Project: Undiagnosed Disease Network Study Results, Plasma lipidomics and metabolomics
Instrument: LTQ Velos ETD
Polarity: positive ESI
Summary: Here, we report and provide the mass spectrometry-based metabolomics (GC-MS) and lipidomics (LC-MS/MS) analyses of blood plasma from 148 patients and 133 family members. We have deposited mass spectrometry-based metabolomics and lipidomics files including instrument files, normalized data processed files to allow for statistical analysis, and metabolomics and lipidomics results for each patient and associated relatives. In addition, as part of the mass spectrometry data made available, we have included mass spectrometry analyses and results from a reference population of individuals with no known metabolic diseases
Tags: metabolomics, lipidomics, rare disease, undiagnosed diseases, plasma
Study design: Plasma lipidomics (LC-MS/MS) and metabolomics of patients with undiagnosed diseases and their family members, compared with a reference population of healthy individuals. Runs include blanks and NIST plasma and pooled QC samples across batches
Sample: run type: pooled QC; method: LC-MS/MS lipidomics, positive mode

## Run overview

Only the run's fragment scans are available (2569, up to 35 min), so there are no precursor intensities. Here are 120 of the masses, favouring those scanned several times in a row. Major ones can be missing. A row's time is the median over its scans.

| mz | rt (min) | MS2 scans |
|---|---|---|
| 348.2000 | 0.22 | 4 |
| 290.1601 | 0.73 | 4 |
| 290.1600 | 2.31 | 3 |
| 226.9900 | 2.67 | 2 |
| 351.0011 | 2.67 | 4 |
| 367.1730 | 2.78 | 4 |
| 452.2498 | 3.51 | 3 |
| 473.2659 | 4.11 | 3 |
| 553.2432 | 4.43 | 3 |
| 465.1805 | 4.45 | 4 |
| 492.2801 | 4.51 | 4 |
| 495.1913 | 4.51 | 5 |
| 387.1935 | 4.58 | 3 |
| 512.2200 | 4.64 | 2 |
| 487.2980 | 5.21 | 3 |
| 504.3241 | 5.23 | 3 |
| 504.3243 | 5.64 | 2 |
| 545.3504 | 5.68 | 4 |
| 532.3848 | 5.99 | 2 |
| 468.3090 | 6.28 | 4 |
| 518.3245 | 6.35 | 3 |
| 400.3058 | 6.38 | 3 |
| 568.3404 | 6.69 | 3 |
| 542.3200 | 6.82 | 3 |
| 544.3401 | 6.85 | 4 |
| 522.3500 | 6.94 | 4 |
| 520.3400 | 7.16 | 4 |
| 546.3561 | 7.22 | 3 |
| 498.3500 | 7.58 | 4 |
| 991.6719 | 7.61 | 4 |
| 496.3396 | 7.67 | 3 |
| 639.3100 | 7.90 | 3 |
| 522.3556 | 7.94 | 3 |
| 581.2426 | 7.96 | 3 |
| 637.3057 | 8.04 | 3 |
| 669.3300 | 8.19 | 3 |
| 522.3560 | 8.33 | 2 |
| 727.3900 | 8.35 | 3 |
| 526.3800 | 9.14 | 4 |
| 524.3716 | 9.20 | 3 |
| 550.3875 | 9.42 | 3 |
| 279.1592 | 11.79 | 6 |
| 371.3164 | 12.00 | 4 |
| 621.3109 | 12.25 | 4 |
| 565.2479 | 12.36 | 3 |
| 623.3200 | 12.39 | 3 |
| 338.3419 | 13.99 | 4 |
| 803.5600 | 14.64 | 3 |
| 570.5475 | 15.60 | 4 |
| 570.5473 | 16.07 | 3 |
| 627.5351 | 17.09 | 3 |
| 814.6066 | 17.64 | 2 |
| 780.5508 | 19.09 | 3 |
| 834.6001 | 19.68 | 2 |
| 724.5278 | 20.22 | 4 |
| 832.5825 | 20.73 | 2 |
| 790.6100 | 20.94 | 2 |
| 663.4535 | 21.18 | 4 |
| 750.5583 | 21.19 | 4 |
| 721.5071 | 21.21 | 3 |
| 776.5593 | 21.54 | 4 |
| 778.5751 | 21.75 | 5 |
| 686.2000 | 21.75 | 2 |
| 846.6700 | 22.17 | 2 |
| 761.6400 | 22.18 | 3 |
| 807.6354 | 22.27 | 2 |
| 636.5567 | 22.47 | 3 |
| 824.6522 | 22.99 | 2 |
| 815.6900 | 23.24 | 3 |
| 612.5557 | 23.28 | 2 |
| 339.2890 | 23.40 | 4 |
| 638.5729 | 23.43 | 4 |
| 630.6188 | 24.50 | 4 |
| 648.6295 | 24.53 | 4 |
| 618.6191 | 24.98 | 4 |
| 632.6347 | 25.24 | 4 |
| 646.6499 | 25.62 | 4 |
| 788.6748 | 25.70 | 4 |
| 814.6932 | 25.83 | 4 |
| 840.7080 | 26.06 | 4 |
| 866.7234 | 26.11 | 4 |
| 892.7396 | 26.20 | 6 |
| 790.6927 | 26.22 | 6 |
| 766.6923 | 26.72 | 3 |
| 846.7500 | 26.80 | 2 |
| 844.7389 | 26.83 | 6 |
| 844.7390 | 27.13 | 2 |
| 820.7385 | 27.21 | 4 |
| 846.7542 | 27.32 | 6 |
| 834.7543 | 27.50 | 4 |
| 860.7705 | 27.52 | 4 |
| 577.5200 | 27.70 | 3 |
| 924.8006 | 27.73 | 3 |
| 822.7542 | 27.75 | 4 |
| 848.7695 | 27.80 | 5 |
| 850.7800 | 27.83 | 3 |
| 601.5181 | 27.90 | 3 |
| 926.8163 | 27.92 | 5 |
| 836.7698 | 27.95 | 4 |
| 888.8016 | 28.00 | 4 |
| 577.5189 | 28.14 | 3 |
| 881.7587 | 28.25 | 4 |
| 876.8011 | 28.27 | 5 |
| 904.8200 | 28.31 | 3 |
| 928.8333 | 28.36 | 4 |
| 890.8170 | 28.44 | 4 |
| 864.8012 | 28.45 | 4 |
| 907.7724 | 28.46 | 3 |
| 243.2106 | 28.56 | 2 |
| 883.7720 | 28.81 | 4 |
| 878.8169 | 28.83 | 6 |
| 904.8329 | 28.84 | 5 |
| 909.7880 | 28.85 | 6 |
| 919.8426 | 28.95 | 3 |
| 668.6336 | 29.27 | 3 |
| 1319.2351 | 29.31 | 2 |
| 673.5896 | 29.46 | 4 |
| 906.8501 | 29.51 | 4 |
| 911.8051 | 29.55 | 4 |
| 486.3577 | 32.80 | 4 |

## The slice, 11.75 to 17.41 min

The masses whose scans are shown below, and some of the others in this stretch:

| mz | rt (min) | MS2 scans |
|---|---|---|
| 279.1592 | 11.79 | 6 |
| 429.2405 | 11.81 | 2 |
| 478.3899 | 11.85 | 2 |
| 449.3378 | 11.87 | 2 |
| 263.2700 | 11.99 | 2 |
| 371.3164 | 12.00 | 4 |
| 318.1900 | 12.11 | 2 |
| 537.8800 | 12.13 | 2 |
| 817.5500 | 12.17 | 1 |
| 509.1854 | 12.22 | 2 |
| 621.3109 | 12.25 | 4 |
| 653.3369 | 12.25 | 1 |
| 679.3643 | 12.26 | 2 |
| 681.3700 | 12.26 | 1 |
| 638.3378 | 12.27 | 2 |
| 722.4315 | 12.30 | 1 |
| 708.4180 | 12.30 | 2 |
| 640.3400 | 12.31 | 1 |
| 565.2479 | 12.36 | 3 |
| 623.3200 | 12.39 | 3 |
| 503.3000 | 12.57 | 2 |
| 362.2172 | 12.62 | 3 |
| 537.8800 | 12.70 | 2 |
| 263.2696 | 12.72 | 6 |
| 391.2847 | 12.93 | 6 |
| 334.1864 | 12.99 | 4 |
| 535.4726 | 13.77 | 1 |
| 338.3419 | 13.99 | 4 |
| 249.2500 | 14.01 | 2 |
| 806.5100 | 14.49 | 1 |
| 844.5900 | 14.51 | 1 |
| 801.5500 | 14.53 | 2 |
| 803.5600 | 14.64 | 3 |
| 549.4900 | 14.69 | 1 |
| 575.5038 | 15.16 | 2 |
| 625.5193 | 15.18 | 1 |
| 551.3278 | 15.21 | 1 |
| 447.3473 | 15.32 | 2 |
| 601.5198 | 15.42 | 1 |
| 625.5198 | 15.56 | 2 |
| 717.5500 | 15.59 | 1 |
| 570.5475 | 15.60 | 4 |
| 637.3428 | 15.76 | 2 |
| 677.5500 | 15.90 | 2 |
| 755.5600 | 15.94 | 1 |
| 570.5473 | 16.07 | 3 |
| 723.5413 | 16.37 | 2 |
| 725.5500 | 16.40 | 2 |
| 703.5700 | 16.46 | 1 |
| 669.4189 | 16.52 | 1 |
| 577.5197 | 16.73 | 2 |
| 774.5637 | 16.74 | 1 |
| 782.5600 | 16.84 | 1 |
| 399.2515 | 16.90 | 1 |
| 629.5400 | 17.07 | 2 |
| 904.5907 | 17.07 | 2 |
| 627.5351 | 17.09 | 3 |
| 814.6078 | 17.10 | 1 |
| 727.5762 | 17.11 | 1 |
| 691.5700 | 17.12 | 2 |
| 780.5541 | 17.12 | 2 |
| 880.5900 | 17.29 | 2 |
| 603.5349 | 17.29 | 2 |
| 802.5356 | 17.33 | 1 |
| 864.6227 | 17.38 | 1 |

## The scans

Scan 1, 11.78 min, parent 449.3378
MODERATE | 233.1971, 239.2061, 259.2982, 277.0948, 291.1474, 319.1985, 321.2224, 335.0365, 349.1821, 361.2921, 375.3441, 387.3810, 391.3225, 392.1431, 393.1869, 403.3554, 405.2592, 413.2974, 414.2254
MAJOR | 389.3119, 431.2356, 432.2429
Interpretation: Tentative composition C26H45N2O4+. A better scan would help confirm this.

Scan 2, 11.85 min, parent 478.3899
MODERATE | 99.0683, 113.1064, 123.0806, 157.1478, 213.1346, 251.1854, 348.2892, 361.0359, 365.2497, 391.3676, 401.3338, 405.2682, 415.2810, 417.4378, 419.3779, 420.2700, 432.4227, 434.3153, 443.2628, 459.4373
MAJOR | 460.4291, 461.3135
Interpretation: Tentative composition C29H52NO4+. A better scan would help confirm this.

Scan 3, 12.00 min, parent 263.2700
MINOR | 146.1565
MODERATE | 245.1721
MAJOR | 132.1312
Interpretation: Tentative composition C14H35N2O2+. A better scan would help confirm this. Much of the strong signal is not assigned to this ion.

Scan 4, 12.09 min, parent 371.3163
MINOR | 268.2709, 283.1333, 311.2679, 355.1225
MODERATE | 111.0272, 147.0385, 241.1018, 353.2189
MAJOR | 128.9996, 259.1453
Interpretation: Composition C22H43O4+; not identified further. A better scan would help confirm this. Much of the strong signal is not assigned to this ion.

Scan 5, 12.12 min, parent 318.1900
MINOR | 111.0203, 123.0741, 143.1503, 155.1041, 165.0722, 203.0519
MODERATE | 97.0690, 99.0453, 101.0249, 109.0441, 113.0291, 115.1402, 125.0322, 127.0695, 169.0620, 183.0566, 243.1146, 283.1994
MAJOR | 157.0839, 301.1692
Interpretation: Composition C15H28NO6+; not identified further. A better scan would help confirm this. Much of the strong signal is not assigned to this ion.

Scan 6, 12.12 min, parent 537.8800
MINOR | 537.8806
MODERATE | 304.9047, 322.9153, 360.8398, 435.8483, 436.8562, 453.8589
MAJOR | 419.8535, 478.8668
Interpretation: Likely inorganic or metal-containing ion. Confidence 0.80.

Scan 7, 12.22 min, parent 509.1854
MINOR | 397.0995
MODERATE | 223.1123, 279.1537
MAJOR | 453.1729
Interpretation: Ranked ion formulas (unconfirmed): C26H29N4O5S+ 0.09. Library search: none.

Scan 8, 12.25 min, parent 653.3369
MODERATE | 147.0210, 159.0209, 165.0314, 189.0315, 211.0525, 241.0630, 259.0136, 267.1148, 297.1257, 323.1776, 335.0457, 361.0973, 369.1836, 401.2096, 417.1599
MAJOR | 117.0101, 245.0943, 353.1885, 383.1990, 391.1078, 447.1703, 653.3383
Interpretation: Fragment formulas: 447.1703 C20H33O7P2+, 391.1078 C16H25O7P2+, 353.1885 C19H30O4P+, 245.0943 C11H18O4P+. Tentative composition C34H55O8P2+. Confidence 0.57.

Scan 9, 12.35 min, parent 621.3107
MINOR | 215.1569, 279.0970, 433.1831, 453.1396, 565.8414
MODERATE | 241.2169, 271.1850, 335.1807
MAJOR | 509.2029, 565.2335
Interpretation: Composition C33H51O7P2+; not identified further. A better scan would help confirm this. Much of the strong signal is not assigned to this ion.

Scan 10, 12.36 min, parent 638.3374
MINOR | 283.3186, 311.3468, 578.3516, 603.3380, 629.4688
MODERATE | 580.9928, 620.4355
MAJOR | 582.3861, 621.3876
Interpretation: Tentative composition C33H54NO7P2+. Another ion of the same compound would help confirm this. Much of the strong signal is not assigned to this ion.

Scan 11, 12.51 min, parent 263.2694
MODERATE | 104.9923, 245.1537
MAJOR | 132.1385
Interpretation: Tentative composition C14H35N2O2+. Confidence 0.74.

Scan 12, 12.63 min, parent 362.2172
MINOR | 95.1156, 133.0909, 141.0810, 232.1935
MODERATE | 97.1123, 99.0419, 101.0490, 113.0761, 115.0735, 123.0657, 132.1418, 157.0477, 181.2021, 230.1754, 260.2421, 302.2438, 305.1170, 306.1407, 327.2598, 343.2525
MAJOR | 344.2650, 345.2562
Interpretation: Composition C17H32NO7+; not identified further. A better scan would help confirm this.

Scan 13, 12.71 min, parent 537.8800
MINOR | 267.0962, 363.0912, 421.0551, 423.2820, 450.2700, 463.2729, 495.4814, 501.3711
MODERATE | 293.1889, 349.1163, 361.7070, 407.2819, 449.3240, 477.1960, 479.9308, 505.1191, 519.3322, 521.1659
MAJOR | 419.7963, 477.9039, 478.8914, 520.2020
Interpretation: Likely inorganic or metal-containing ion. A better scan would help confirm this. Confidence 0.78.

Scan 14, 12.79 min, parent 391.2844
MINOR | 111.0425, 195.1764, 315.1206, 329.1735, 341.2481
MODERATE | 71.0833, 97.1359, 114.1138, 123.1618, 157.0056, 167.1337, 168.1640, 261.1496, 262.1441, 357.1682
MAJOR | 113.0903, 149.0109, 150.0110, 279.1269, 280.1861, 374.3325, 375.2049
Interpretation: Tentative composition C24H39O4+. A better scan would help confirm this. Much of the strong signal is not assigned to this ion.

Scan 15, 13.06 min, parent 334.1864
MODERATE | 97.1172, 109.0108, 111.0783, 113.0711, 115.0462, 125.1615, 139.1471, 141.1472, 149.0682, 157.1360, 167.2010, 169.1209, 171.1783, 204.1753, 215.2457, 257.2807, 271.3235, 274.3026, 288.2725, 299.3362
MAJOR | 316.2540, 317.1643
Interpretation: Composition C15H28NO7+; not identified further. A better scan would help confirm this.

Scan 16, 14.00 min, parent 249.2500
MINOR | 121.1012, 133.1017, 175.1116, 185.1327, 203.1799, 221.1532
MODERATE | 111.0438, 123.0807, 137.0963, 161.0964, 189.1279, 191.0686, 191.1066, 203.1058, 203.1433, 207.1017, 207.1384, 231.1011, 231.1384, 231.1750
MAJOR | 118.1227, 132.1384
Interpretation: Formula: undetermined. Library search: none.

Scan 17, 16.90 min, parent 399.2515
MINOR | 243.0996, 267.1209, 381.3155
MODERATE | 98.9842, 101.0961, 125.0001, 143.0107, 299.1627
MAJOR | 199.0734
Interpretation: Peaks explained: 299.1627 C12H28O6P+, 199.0734 C6H16O5P+, 143.0107 C2H8O5P+, 125.0001 C2H6O4P+, 101.0961 C6H13O+, 98.9842 H4O4P+. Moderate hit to Tri(butoxyethyl)phosphate, CCCCOCCOP(=O)(OCCOCCCC)OCCOCCCC; C18H39O7P as [M+H]+. The formula is firmer than the structure.

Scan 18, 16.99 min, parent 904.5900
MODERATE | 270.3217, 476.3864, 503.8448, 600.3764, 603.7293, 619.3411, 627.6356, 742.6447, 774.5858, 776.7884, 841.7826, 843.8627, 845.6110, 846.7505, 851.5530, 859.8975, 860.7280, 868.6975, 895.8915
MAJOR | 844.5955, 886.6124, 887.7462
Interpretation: Fragment formulas: 600.3764 C31H54NO10+, 476.3864 C26H55NO4P+. Tentative composition C47H87NO13P+.

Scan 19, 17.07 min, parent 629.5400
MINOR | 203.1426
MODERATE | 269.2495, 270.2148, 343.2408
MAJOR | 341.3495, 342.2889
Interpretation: Tentative composition C41H71O4+. What was isolated is the M+2 isotope of that ion.

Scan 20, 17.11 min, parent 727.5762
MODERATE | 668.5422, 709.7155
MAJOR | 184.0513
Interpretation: Likely formula C41H79N2O6P ([M+H]+, ion C41H80N2O6P+). Confidence 0.77. Likely class: Sphingolipids. A better scan would help confirm this.

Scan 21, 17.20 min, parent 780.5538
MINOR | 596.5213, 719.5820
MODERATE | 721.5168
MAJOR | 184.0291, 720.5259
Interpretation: Fragment formulas: 721.5168 C42H74O7P+, 596.5213 C43H66N+. Composition C44H79NO8P+; not identified further. Confidence 0.93.

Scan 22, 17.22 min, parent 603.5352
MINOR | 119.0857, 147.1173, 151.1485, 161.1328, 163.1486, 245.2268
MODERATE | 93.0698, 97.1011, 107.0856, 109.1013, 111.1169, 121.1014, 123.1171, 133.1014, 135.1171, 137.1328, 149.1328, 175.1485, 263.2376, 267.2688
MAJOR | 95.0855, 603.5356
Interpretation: Fragments: 109.1013 C8H13+, 95.0855 C7H11+. Likely formula C39H72O5 ([M+H-H2O]+, ion C39H71O4+). Confidence 0.92. Likely class: Glycerolipids.

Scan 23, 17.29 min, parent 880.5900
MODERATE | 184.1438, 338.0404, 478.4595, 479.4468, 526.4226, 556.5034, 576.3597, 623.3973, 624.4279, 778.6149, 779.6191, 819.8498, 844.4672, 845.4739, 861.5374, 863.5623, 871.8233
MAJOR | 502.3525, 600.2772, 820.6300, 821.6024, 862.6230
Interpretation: Losses from the precursor: NH3 to 863.5623. Tentative composition C45H87NO13P+. A better scan would help confirm this.

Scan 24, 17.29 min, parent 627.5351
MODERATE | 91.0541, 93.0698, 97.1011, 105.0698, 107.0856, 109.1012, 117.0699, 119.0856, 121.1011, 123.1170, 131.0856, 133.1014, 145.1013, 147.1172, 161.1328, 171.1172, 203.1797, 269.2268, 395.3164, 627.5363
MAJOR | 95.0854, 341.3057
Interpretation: Assigned product ions: 341.3057 C21H41O3+, 119.0856 C9H11+, 95.0854 C7H11+, 91.0541 C7H7+. Tentative composition C41H71O4+.

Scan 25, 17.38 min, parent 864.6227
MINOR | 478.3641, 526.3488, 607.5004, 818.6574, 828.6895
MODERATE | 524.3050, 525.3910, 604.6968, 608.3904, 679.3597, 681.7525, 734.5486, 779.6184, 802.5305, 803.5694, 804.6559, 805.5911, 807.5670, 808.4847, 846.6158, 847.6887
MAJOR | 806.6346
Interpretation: Tentative composition C46H90NO11S+. A better scan would help confirm this. Confidence 0.71.

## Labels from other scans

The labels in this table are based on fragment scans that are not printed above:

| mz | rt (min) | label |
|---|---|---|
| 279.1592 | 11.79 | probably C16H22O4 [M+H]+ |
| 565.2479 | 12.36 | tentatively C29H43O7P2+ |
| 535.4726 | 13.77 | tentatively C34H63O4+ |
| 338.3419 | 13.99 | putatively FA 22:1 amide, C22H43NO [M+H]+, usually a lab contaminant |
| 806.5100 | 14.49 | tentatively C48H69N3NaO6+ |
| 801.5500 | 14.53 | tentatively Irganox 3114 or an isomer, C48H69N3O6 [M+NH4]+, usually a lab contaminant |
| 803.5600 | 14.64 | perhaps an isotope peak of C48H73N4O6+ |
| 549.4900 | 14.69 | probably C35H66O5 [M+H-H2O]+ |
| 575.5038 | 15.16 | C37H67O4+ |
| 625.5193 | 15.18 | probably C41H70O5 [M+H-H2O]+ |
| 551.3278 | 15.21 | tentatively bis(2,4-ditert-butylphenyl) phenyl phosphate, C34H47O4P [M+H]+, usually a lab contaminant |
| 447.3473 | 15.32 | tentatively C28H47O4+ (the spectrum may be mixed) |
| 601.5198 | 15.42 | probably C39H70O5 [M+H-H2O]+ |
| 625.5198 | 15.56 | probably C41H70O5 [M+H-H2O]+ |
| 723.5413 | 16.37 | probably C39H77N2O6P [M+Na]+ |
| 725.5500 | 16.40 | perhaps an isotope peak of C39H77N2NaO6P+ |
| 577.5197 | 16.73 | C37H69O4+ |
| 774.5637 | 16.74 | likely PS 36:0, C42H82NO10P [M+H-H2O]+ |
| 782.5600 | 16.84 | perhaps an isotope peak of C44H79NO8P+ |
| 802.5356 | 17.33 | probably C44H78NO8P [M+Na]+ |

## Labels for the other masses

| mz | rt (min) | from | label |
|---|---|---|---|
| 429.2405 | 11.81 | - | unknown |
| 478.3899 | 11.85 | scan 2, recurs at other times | tentatively C29H52NO4+ (perhaps background, or a peak's tail) |
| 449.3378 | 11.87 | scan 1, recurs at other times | tentatively C26H45N2O4+ (perhaps background, or a peak's tail) |
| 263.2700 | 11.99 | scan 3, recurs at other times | tentatively C14H35N2O2+ (the spectrum may be mixed) (perhaps background, or a peak's tail) |
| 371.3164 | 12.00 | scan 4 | probably C22H43O4+ (the spectrum may be mixed) |
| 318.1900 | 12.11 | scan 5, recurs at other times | probably C15H28NO6+ (the spectrum may be mixed) (perhaps background, or a peak's tail) |
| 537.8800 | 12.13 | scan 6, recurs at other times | probably an inorganic or metal-containing ion (perhaps background, or a peak's tail) |
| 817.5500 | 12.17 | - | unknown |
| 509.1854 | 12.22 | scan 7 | unknown |
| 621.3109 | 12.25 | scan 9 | probably C33H51O7P2+ (the spectrum may be mixed) |
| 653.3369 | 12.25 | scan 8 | tentatively C34H55O8P2+ |
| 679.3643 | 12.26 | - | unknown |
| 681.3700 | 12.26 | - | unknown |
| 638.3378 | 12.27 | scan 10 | tentatively C33H54NO7P2+ (the spectrum may be mixed) |
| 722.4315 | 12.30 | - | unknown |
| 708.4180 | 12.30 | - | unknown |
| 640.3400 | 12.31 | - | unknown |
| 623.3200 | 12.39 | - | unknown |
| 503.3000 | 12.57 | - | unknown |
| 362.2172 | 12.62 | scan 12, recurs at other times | probably C17H32NO7+ (perhaps background, or a peak's tail) |
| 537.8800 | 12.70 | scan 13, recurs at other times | probably an inorganic or metal-containing ion (perhaps background, or a peak's tail) |
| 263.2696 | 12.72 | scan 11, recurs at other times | tentatively C14H35N2O2+ (perhaps background, or a peak's tail) |
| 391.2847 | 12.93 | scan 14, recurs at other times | tentatively C24H39O4+ (the spectrum may be mixed) (perhaps background, or a peak's tail) |
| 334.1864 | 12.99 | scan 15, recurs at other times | probably C15H28NO7+ (perhaps background, or a peak's tail) |
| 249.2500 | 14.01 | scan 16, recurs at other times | unknown (perhaps background, or a peak's tail) |
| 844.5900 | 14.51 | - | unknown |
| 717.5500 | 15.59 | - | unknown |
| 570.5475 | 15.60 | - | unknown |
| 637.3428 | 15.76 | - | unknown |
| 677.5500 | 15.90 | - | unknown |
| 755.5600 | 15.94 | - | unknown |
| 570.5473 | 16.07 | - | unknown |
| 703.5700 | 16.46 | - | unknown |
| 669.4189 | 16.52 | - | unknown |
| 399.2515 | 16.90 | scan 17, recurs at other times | tentatively Tri(butoxyethyl)phosphate or an isomer, C18H39O7P [M+H]+, usually a lab contaminant (perhaps background, or a peak's tail) |
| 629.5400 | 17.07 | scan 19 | perhaps an isotope peak of C41H71O4+ |
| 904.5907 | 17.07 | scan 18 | tentatively C47H87NO13P+ |
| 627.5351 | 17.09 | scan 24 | tentatively C41H71O4+ |
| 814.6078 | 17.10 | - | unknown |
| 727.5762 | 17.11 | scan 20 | probably C41H79N2O6P [M+H]+ |
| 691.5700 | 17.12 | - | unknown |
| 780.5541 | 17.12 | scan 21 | C44H79NO8P+ |
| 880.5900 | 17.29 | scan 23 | tentatively C45H87NO13P+ |
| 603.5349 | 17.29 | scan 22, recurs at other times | probably C39H72O5 [M+H-H2O]+ (perhaps background, or a peak's tail) |
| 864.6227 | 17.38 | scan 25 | tentatively C46H90NO11S+ |